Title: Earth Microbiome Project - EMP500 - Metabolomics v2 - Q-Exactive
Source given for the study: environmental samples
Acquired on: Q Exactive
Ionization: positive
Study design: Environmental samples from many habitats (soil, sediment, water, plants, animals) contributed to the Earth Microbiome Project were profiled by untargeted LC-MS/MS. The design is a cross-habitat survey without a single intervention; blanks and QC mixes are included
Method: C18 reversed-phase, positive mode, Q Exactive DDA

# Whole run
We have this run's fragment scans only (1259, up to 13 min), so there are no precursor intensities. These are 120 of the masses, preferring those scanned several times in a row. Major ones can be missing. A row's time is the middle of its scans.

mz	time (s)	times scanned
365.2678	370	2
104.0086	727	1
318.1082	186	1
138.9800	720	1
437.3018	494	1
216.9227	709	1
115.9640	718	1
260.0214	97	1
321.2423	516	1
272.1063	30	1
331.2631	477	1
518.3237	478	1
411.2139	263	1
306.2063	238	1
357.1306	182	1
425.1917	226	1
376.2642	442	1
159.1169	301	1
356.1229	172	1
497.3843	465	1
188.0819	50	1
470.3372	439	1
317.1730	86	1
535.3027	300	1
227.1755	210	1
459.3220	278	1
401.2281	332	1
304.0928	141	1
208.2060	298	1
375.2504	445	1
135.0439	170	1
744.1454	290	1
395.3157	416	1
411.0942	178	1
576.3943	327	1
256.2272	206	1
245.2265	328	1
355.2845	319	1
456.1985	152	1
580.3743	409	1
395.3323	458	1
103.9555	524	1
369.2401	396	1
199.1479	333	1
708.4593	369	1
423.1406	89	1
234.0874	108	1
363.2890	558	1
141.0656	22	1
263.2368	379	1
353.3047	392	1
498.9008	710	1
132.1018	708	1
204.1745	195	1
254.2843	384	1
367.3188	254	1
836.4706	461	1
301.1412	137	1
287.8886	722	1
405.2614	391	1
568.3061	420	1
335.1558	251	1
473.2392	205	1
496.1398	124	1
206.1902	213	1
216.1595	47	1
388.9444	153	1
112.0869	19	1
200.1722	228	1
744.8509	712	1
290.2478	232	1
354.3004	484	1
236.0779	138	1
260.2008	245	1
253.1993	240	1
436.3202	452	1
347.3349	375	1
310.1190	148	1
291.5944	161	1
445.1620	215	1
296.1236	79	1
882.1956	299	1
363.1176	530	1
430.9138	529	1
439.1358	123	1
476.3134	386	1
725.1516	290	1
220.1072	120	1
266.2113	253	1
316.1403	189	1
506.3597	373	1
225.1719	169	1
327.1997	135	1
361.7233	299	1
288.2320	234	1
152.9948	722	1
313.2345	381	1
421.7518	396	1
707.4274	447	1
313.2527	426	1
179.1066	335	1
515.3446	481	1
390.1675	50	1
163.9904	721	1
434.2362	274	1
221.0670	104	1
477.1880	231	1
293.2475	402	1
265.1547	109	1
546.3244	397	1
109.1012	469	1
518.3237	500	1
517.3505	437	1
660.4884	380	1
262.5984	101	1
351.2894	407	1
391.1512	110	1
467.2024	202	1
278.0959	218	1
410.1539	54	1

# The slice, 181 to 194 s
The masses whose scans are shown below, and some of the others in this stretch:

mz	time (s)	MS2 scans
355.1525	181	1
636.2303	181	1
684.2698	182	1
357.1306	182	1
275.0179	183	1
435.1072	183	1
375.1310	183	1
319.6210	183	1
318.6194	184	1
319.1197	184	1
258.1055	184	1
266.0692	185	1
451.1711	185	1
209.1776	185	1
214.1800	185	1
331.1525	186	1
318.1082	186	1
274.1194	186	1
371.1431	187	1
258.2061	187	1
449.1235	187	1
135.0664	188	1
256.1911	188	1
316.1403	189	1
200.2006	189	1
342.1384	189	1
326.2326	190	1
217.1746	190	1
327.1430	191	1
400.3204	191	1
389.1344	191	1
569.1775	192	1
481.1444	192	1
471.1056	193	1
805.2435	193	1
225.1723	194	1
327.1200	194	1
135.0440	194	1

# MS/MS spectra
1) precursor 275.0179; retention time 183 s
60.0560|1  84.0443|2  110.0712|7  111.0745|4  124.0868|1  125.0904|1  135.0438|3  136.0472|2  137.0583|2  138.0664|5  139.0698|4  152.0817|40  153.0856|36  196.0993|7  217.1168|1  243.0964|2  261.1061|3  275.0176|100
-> Fragments with one fitting formula: 138.0664 C6H8N3O+, 110.0712 C5H8N3+. Commonly read as 110.0712 (histidine immonium), though other structures fit. No confident formula. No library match.

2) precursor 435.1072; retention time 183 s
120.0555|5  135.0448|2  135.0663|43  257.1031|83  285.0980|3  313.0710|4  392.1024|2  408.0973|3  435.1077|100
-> Fragments with one fitting formula: 135.0663 C6H7N4+, 120.0555 C6H6N3+. No confident formula. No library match.

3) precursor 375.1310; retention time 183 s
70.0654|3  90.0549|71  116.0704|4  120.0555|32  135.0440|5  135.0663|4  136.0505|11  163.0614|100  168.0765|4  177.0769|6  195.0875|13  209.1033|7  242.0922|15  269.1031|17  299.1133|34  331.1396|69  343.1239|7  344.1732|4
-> Fragments with one fitting formula: 120.0555 C6H6N3+, 90.0549 C3H8NO2+. No confident formula. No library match.

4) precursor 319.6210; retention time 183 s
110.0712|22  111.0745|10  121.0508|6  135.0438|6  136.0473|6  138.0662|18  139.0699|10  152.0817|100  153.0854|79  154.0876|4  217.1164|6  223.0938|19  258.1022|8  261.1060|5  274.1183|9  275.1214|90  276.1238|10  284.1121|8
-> Fragments with one fitting formula: 110.0712 C5H8N3+. Commonly read as 110.0712 (histidine immonium), though other structures fit. No confident formula. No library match.

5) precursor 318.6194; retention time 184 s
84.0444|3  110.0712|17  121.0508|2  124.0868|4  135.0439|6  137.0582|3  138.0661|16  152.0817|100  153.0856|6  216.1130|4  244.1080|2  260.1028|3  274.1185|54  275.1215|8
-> Fragments with one fitting formula: 110.0712 C5H8N3+. Commonly read as 110.0712 (histidine immonium), though other structures fit. No confident formula. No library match.

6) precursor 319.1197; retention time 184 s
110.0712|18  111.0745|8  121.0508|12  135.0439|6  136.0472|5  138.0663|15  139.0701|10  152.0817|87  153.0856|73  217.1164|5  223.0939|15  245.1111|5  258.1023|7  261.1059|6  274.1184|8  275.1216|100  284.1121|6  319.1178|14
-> Fragments with one fitting formula: 152.0817 C7H10N3O+, 138.0663 C6H8N3O+, 121.0508 C5H5N4+, 110.0712 C5H8N3+. Commonly read as 110.0712 (histidine immonium), though other structures fit. No confident formula. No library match.

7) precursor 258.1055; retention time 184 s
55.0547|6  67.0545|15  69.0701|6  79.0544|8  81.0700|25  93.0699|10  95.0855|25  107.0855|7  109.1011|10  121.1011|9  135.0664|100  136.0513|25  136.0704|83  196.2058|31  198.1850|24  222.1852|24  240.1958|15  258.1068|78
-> Fragments with one fitting formula: 135.0664 C6H7N4+, 93.0699 C7H9+, 79.0544 C6H7+, 67.0545 C5H7+, 55.0547 C4H7+. No confident formula. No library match.

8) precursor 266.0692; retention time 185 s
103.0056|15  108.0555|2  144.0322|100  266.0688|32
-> Ranked ion formulas (unconfirmed): C12H13ClN3O2+, score 0.87. Top candidate: [M+H]+ of C12H12ClN3O2. If C12H13ClN3O2+: fragments: 144.0322 C5H7ClN3+, 103.0056 C3H4ClN2+. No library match.

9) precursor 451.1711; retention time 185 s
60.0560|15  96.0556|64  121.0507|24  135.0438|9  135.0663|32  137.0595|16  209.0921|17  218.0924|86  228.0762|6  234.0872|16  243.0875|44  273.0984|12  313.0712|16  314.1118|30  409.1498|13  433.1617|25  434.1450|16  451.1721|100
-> Losses from the precursor: NH3 to 434.1450. Fragments with one fitting formula: 135.0663 C6H7N4+, 121.0507 C5H5N4+, 96.0556 C4H6N3+. Ranked ion formulas (unconfirmed): C22H23N6O5+, score 0.21. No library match.

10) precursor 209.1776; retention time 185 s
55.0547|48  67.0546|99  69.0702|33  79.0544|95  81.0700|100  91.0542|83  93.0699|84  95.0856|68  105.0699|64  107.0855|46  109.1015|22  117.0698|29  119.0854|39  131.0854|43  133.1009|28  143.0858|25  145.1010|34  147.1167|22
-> No confident formula. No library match.

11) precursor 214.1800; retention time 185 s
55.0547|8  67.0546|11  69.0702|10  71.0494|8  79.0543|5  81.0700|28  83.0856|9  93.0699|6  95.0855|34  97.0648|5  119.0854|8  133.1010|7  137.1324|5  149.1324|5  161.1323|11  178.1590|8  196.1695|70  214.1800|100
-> Likely formula C12H23NO2 ([M+H]+, ion C12H24NO2+).
Peak formulas, by exact mass: 214.1800: C12H24NO2+ (precursor) | 196.1695: C12H22NO+ | 178.1590: C12H20N+ | 161.1323: C12H17+ | 149.1324: C11H17+ | 137.1324: C10H17+ | 133.1010: C10H13+ | 119.0854: C9H11+ | 97.0648: C6H9O+ | 95.0855: C7H11+ | 93.0699: C7H9+ | 83.0856: C6H11+ | 81.0700: C6H9+ | 79.0543: C6H7+ | 71.0494: C4H7O+ | 69.0702: C5H9+ | 67.0546: C5H7+ | 55.0547: C4H7+

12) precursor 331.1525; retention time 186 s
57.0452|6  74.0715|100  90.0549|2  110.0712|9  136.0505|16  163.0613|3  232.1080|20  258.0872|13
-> Likely formula C15H18N6O3 ([M+H]+, ion C15H19N6O3+). Likely class: Benzodioxoles.
Peak formulas, by exact mass: 258.0872: C13H12N3O3+ | 232.1080: C12H14N3O2+ | 136.0505: C6H6N3O+ | 110.0712: C5H8N3+ | 57.0452: C2H5N2+
Possible structures for C15H18N6O3 [M+H]+ (probability): CNC(N)=NC(=O)Nc1nc(Cc2ccc3c(c2)OCO3)cn1C: 0.50 | CN(C(=N)N)C(=O)Nc1nc(Cc2ccc3c(c2)OCO3)cn1C (in silico): 0.06 | other: 0.44

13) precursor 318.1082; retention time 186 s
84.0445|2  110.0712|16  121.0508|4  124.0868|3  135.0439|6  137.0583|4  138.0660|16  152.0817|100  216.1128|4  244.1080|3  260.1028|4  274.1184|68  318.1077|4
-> Tentative composition C15H16N3O5+. Another ion of the same compound would help confirm this.
Peak formulas, by exact mass: 318.1077: C15H16N3O5+ (precursor) | 274.1184: C14H16N3O3+ | 152.0817: C7H10N3O+ | 138.0660: C6H8N3O+ | 135.0439: C8H7O2+ | 110.0712: C5H8N3+

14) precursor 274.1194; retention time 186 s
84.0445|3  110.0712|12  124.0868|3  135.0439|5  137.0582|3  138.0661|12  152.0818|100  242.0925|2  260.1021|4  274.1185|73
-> Fragments with one fitting formula: 152.0818 C7H10N3O+, 138.0661 C6H8N3O+, 110.0712 C5H8N3+. Ranked ion formulas (unconfirmed): C14H16N3O3+, score 0.35. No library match.

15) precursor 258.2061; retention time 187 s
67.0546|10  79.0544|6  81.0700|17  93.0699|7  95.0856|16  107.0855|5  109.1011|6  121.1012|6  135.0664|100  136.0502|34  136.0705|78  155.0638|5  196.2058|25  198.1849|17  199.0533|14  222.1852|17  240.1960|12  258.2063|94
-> Tentative composition C14H28NO3+. This scan alone may not settle the call.

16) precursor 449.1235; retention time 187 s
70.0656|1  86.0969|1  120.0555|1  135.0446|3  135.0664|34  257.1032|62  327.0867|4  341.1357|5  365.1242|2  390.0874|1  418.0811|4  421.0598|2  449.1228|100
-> [M+H]+ of C18H20N6O6S; a weak lead is CN1C(=O)C(=Nc2nc(Cc3ccc4c(c3)OCO4)cn2C)NC1=NCCS(=O)(=O)O or something close to it. Likely class: Carboxylic acids and derivatives.
Peak formulas, by exact mass: 449.1228: C18H21N6O6S+ (precursor) | 418.0811: C17H16N5O6S+ | 341.1357: C16H17N6O3+ | 327.0867: C11H15N6O4S+ | 135.0664: C6H7N4+
Possible structures for C18H20N6O6S [M+H]+ (probability): CN1C(=O)C(=Nc2nc(Cc3ccc4c(c3)OCO4)cn2C)NC1=NCCS(=O)(=O)O: 0.46 | other: 0.54

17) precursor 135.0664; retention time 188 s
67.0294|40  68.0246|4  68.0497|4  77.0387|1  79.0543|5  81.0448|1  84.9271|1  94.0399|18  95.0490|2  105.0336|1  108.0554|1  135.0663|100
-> The ion is C6H7N4+.
Peak formulas, by exact mass: 135.0663: C6H7N4+ (precursor) | 94.0399: C4H4N3+ | 68.0497: C4H6N+ | 67.0294: C3H3N2+

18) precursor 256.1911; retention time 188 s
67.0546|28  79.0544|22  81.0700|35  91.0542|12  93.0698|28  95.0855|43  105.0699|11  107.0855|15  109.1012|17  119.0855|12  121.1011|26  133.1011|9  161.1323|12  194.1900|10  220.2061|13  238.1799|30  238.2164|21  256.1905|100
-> The ion is C14H26NO3+.
Peak formulas, by exact mass: 256.1905: C14H26NO3+ (precursor) | 238.1799: C14H24NO2+ | 194.1900: C13H24N+ | 161.1323: C12H17+ | 133.1011: C10H13+ | 121.1011: C9H13+ | 119.0855: C9H11+ | 109.1012: C8H13+ | 107.0855: C8H11+ | 105.0699: C8H9+ | 95.0855: C7H11+ | 93.0698: C7H9+ | 91.0542: C7H7+ | 81.0700: C6H9+ | 79.0544: C6H7+ | 67.0546: C5H7+

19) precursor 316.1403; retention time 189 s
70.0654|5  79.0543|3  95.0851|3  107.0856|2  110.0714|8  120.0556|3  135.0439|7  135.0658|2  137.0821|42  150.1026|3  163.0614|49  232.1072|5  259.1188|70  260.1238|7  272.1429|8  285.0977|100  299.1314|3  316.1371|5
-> Losses from the precursor: CH5N to 285.0977. Ranked ion formulas (unconfirmed): C15H18N5O3+, score 0.58. Top candidate: [M+H]+ of C15H17N5O3. If C15H18N5O3+: assigned ions: 285.0977 C14H13N4O3+, 259.1188 C13H15N4O2+, 232.1072 C12H14N3O2+, 163.0614 C7H7N4O+, 137.0821 C6H9N4+, 135.0439 C8H7O2+, 110.0714 C5H8N3+, 70.0654 C4H8N+. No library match.

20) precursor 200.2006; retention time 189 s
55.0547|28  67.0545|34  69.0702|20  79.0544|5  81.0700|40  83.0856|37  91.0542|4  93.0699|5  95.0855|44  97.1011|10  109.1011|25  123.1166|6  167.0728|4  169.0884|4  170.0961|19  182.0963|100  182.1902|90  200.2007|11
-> Tentative composition C12H26NO+.
Peak formulas, by exact mass: 200.2007: C12H26NO+ (precursor) | 182.1902: C12H24N+ | 123.1166: C9H15+ | 109.1011: C8H13+ | 97.1011: C7H13+ | 95.0855: C7H11+ | 93.0699: C7H9+ | 83.0856: C6H11+ | 81.0700: C6H9+ | 79.0544: C6H7+ | 69.0702: C5H9+ | 67.0545: C5H7+ | 55.0547: C4H7+

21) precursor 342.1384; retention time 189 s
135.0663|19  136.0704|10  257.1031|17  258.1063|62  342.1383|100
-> Fragments with one fitting formula: 135.0663 C6H7N4+. Ranked ion formulas (unconfirmed): C17H20N5OS+, score 0.25. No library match.

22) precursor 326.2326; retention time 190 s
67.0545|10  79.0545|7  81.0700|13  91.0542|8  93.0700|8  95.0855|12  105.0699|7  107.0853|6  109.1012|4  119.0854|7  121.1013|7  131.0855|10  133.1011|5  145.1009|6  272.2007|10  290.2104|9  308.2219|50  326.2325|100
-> Tentative composition C18H32NO4+.
Peak formulas, by exact mass: 326.2325: C18H32NO4+ (precursor) | 308.2219: C18H30NO3+ | 290.2104: C18H28NO2+ | 272.2007: C18H26NO+ | 145.1009: C11H13+ | 133.1011: C10H13+ | 131.0855: C10H11+ | 121.1013: C9H13+ | 119.0854: C9H11+ | 109.1012: C8H13+ | 107.0853: C8H11+ | 105.0699: C8H9+ | 95.0855: C7H11+ | 93.0700: C7H9+ | 91.0542: C7H7+ | 81.0700: C6H9+ | 79.0545: C6H7+ | 67.0545: C5H7+

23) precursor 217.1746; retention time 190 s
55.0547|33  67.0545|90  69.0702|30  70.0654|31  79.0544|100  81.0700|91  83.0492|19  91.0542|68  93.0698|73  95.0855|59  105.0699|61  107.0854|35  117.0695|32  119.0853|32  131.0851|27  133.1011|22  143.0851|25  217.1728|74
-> Fragments with one fitting formula: 70.0654 C4H8N+, 69.0702 C5H9+. Commonly read as 70.0654 (proline immonium), though other structures fit. No confident formula. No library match.

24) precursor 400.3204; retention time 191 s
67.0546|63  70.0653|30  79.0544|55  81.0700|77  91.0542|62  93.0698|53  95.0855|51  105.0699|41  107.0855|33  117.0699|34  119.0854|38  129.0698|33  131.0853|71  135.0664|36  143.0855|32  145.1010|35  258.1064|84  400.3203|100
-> The ion is C26H42NO2+.
Peak formulas, by exact mass: 400.3203: C26H42NO2+ (precursor) | 145.1010: C11H13+ | 143.0855: C11H11+ | 131.0853: C10H11+ | 129.0698: C10H9+ | 119.0854: C9H11+ | 117.0699: C9H9+ | 107.0855: C8H11+ | 105.0699: C8H9+ | 95.0855: C7H11+ | 93.0698: C7H9+ | 91.0542: C7H7+ | 81.0700: C6H9+ | 79.0544: C6H7+ | 70.0653: C4H8N+ | 67.0546: C5H7+

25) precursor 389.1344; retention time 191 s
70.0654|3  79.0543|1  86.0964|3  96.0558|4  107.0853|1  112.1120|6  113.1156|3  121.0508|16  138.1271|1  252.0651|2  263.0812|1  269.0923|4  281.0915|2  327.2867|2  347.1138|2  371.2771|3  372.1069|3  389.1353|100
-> Losses from the precursor: NH3 to 372.1069. Fragments with one fitting formula: 121.0508 C5H5N4+, 112.1120 C7H14N+, 107.0853 C8H11+, 96.0558 C4H6N3+, 86.0964 C5H12N+, 79.0543 C6H7+, 70.0654 C4H8N+. Commonly read as 86.0964 (leucine or isoleucine immonium), 70.0654 (proline immonium), though other structures fit. No confident formula. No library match.

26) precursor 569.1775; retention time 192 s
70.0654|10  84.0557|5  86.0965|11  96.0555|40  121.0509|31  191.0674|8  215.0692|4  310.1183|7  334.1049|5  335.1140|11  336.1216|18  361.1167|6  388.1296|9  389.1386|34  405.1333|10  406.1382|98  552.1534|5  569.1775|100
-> Fragments with one fitting formula: 121.0509 C5H5N4+, 96.0555 C4H6N3+, 86.0965 C5H12N+, 84.0557 C3H6N3+, 70.0654 C4H8N+. Ranked ion formulas (unconfirmed): C29H25N6O7+, score 0.24. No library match.

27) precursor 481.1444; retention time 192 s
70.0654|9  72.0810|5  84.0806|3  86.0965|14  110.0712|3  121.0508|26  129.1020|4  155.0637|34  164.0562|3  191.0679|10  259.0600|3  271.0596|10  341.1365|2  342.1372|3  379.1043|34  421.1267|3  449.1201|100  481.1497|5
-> Fragments with one fitting formula: 121.0508 C5H5N4+, 86.0965 C5H12N+, 70.0654 C4H8N+. No confident formula. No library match.

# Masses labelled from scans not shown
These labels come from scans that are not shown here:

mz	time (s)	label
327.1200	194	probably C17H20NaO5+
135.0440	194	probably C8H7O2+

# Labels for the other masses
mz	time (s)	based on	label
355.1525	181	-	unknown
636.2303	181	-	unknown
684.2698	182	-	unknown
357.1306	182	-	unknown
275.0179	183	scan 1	unknown
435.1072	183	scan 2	unknown
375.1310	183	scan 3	unknown
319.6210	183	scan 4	unknown
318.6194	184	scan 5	unknown
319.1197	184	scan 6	unknown
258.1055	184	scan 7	unknown
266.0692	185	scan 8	unknown
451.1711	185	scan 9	unknown
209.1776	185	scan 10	unknown
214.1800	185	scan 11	probably C12H23NO2 [M+H]+
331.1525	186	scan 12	probably C15H18N6O3 [M+H]+
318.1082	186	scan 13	tentatively C15H16N3O5+
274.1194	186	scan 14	unknown
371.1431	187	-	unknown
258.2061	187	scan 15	tentatively C14H28NO3+
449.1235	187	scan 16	tentatively CN1C(=O)C(=Nc2nc(Cc3ccc4c(c3)OCO4)cn2C)NC1=NCCS(=O)(=O)O or an isomer, C18H20N6O6S [M+H]+
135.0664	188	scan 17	C6H7N4+
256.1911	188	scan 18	C14H26NO3+
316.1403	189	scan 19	unknown
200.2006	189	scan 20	tentatively C12H26NO+
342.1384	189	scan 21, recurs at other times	unknown (perhaps background, or a peak's tail)
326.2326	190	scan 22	tentatively C18H32NO4+
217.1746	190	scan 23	unknown
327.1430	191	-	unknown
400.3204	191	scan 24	C26H42NO2+
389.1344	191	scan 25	unknown
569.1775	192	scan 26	unknown
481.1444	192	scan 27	unknown
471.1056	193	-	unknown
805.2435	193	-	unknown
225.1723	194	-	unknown